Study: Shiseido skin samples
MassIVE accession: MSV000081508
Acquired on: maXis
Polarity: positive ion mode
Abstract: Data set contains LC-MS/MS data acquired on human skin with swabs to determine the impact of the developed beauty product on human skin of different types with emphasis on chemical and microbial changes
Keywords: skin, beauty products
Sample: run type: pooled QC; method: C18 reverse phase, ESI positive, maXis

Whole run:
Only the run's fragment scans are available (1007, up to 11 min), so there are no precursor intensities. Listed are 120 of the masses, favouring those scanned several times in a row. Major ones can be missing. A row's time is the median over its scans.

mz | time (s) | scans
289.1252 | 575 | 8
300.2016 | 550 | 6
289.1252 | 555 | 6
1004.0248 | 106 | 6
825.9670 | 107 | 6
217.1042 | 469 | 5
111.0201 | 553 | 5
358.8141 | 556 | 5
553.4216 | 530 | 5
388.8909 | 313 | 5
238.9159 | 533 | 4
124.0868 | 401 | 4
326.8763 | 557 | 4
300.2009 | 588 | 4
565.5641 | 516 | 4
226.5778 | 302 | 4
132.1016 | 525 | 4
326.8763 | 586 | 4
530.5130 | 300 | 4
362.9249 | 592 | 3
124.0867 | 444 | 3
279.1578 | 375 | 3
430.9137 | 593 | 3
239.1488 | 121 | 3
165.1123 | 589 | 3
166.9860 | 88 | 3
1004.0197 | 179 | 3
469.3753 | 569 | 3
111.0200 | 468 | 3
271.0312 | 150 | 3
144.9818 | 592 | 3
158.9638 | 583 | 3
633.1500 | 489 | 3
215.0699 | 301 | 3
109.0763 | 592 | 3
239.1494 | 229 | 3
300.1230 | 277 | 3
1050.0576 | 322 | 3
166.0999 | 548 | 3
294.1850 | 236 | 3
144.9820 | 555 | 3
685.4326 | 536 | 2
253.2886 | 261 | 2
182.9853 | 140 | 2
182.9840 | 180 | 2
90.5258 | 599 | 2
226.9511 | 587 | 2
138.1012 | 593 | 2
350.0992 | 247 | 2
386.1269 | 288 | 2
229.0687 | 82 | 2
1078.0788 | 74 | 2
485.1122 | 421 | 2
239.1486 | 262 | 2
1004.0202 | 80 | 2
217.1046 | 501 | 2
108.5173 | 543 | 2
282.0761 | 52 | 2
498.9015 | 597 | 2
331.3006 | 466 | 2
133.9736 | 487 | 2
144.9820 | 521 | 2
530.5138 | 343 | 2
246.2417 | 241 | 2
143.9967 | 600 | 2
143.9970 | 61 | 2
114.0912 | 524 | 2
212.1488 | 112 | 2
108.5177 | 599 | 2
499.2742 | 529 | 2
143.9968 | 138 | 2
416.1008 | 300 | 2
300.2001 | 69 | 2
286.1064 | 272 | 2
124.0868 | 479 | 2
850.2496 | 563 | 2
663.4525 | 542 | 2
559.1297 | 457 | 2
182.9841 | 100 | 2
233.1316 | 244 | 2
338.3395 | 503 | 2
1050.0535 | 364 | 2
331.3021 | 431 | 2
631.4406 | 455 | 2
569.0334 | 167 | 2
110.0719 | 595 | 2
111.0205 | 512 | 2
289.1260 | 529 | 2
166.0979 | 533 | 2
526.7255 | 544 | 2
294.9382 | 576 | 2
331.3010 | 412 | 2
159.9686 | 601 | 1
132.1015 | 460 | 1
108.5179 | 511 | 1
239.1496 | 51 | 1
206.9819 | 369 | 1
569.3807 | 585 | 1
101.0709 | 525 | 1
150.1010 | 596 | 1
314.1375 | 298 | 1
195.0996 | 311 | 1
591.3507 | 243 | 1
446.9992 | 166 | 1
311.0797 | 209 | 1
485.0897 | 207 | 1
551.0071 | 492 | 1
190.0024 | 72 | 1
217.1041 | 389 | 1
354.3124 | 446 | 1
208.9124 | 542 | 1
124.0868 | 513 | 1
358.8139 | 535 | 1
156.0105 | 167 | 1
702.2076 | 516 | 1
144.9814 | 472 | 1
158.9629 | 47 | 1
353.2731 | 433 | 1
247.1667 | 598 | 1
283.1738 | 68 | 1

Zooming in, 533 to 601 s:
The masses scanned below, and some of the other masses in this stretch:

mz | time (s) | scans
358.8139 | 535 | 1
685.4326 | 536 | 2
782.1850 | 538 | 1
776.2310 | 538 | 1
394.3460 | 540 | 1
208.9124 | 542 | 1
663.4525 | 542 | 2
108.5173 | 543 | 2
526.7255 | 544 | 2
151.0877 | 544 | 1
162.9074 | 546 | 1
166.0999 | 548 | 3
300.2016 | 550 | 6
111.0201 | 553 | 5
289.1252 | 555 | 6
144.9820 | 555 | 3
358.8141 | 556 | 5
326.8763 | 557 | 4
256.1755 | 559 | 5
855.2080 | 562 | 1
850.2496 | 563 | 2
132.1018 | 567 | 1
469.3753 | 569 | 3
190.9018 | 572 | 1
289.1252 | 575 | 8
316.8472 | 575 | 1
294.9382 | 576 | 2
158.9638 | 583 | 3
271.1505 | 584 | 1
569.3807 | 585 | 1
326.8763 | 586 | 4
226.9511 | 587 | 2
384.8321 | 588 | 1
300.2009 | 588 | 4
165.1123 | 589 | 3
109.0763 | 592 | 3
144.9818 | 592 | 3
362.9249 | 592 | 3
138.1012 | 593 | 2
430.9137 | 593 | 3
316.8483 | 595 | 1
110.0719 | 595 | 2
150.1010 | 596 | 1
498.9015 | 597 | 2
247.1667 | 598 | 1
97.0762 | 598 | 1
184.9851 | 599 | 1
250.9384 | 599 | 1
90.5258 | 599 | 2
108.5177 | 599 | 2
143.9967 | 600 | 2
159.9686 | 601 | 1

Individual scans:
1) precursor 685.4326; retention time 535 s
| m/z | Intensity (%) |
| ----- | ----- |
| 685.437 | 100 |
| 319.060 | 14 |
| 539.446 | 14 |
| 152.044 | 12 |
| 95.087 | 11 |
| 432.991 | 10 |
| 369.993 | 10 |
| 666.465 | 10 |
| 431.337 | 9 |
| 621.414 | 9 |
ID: Best ion formula, uncertain: C42H63NaO4P+. Another ion of the same compound would help confirm this.

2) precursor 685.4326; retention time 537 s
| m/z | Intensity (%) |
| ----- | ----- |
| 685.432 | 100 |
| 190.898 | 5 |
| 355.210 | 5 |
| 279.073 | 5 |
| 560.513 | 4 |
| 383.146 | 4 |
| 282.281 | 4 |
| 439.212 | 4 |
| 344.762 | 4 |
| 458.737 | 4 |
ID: Composition C42H63NaO4P+; not identified further. Another ion of the same compound would help confirm this.

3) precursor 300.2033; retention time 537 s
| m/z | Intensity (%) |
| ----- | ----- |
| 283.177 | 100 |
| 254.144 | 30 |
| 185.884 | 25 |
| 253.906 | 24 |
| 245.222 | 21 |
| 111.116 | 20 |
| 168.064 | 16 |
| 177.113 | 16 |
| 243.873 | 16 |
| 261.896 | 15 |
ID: Best ion formula, uncertain: C12H30NO7+. This scan alone may not settle the call.

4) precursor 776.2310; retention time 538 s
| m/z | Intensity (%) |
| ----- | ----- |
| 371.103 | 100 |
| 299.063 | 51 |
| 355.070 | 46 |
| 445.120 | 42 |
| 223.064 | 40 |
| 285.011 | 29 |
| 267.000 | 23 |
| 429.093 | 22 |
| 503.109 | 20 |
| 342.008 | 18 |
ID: Reads as siloxane background ion. This scan alone may not settle the call. (p = 0.87)

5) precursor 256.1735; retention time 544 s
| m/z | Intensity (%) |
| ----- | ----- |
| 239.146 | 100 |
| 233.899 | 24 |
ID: Best ion formula, uncertain: C10H26NO6+. This scan alone may not settle the call.

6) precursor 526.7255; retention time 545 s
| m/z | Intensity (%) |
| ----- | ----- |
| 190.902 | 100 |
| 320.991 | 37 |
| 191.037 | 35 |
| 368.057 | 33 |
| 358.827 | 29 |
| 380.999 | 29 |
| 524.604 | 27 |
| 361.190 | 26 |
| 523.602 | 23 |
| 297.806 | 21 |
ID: Reads as inorganic or metal-containing ion. This scan alone may not settle the call. (p = 0.74)

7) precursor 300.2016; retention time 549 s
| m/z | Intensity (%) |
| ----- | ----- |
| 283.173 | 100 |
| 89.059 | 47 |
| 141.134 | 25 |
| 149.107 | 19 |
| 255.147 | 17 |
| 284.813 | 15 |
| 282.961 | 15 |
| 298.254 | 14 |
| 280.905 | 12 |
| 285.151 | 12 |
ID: Composition C12H30NO7+; not identified further. This scan alone may not settle the call.

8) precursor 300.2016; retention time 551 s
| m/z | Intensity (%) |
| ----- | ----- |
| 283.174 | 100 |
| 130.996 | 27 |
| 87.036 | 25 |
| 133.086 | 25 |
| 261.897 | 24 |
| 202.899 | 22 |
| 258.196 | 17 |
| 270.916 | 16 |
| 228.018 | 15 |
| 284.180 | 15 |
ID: Composition C12H30NO7+; not identified further. This scan alone may not settle the call.

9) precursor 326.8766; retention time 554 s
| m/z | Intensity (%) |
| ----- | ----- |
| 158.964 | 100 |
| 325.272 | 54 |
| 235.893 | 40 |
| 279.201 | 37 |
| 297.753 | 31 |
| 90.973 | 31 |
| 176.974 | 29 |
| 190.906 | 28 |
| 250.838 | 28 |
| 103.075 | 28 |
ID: Reads as inorganic or metal-containing ion. This scan alone may not settle the call. (p = 0.76)

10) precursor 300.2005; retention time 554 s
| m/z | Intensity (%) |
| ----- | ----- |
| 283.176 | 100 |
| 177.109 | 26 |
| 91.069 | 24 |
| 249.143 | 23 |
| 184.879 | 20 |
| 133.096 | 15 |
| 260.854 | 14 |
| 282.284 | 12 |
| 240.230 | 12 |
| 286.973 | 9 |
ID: Best ion formula, uncertain: C12H30NO7+. This scan alone may not settle the call.

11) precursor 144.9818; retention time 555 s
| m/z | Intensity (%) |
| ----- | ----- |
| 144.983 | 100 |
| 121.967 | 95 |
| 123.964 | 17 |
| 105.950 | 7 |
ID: Reads as inorganic or metal-containing ion. (p = 0.80)

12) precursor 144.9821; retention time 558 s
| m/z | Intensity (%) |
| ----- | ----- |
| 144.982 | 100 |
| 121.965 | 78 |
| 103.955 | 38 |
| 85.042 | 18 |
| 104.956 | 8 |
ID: Composition C5H2N2NaS+; not identified further. This scan alone may not settle the call. Some main peaks are unassigned, so the spectrum may be mixed.

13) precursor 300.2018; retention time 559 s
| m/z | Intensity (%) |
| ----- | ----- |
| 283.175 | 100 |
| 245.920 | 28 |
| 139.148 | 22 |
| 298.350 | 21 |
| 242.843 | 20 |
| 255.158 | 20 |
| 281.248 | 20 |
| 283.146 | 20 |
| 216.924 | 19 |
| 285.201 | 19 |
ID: Composition C12H30NO7+; not identified further. This scan alone may not settle the call.

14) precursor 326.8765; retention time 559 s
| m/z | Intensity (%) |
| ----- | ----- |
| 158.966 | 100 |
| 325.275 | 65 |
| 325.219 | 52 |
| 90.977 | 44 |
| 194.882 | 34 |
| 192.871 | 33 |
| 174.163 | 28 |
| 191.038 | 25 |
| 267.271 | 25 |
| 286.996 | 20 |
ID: Reads as inorganic or metal-containing ion. This scan alone may not settle the call. (p = 0.76)

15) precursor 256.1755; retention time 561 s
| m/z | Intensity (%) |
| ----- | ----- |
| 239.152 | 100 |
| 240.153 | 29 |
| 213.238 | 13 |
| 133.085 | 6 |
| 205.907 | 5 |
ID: [M+NH4]+ of C10H22O6, probably pentaethylene glycol, OCCOCCOCCOCCOCCO. This scan alone may not settle the call. (p = 0.76).
Fragment ions:
  239.152 = C10H23O6+
  133.085 = C6H13O3+
Candidates for C10H22O6 [M+NH4]+, with the chance of each:
  pentaethylene glycol, OCCOCCOCCOCCOCCO: 0.76
  something else: 0.24

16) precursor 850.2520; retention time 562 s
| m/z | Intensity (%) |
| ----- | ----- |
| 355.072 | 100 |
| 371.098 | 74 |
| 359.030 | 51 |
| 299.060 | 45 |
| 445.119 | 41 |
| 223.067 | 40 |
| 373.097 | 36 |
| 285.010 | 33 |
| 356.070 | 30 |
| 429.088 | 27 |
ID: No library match. No formula scored well.

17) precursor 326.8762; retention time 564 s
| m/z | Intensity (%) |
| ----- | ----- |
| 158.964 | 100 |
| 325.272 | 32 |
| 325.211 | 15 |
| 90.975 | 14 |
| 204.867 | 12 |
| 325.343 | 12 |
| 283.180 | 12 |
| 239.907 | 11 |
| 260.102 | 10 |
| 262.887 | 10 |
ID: Reads as inorganic or metal-containing ion. This scan alone may not settle the call. (p = 0.76)

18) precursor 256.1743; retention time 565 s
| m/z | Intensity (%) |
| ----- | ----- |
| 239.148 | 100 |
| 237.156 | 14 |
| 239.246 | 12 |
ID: [M+NH4]+ of C10H22O6, probably pentaethylene glycol, OCCOCCOCCOCCOCCO. This scan alone may not settle the call. (p = 0.78).
Fragment ions:
  239.148 = C10H23O6+
Candidates for C10H22O6 [M+NH4]+, with the chance of each:
  pentaethylene glycol, OCCOCCOCCOCCOCCO: 0.78
  something else: 0.22

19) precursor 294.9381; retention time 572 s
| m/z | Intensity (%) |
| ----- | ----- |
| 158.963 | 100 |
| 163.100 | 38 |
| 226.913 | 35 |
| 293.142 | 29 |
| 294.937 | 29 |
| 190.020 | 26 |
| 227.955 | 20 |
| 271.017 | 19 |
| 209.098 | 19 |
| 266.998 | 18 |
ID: Reads as salt cluster ion. This scan alone may not settle the call. (p = 0.77)

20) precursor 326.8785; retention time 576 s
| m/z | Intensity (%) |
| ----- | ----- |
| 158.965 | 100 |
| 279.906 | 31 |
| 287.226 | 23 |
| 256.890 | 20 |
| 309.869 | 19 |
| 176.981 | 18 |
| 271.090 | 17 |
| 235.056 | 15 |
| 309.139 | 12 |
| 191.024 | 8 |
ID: Reads as inorganic or metal-containing ion. This scan alone may not settle the call. (p = 0.75)

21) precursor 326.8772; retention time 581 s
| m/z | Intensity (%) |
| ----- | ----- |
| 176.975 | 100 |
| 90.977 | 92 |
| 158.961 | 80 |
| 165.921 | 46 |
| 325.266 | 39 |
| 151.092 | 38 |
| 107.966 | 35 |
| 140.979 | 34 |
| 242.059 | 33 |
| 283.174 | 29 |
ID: Probably not a sample metabolite as such: salt cluster ion, C2H6O6Cl2Na4K+. This scan alone may not settle the call. (p = 0.94)

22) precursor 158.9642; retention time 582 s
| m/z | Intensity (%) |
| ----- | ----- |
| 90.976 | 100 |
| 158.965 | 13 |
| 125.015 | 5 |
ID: Reads as salt cluster ion. This scan alone may not settle the call. (p = 0.94)

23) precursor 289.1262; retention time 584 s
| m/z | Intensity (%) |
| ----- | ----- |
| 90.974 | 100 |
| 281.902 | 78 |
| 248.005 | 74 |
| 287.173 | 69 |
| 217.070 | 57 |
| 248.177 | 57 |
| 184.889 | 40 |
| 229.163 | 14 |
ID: Best ion formula, uncertain: C14H17N4O3+. This scan alone may not settle the call.

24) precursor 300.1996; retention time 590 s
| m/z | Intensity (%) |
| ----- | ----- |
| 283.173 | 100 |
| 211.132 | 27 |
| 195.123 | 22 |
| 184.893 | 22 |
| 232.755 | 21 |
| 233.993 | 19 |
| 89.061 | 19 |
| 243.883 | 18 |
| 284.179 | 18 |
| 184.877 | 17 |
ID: Best ion formula, uncertain: C19H26NO2+. This scan alone may not settle the call. Some main peaks are unassigned, so the spectrum may be mixed.

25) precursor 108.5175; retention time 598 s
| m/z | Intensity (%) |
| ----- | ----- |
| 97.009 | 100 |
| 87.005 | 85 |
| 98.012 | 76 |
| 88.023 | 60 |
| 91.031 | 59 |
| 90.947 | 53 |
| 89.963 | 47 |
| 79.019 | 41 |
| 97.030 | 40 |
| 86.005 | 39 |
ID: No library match. No formula scored well.

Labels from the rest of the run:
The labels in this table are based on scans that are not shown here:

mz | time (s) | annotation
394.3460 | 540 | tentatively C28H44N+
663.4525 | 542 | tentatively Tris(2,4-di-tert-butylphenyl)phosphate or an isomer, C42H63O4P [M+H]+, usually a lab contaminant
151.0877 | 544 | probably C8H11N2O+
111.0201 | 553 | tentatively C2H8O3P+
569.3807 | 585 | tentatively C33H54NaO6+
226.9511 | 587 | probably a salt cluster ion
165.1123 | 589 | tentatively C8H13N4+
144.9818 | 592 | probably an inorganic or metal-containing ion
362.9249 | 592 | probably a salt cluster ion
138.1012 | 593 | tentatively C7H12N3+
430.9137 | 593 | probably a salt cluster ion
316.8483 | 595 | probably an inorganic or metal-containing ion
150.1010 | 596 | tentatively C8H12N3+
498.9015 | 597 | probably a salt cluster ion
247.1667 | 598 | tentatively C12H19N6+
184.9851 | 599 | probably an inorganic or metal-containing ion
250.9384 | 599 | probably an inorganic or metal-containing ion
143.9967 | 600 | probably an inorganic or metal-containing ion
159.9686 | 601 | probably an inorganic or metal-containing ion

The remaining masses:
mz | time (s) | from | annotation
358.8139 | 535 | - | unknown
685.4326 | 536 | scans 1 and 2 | tentatively C42H63NaO4P+
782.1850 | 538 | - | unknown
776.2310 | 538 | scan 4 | probably a siloxane background ion
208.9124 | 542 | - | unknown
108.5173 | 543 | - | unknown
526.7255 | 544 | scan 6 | probably an inorganic or metal-containing ion
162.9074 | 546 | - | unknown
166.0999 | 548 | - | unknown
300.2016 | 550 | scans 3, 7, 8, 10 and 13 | tentatively C12H30NO7+
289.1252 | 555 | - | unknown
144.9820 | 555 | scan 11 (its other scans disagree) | probably an inorganic or metal-containing ion
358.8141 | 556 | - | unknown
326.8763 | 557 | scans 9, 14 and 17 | probably an inorganic or metal-containing ion
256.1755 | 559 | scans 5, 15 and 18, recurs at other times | likely pentaethylene glycol, C10H22O6 [M+NH4]+, usually a lab contaminant (perhaps background, or a peak's tail)
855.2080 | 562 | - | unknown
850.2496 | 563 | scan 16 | unknown
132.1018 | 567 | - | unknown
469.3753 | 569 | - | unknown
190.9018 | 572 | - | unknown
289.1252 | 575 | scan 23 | tentatively C14H17N4O3+
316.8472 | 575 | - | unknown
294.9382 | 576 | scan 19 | probably a salt cluster ion
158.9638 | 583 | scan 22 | probably a salt cluster ion
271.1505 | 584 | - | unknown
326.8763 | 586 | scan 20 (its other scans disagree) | probably an inorganic or metal-containing ion
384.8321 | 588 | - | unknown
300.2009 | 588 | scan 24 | tentatively C19H26NO2+ (the spectrum may be mixed)
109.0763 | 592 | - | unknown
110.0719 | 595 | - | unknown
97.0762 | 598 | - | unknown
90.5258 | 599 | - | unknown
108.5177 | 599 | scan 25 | unknown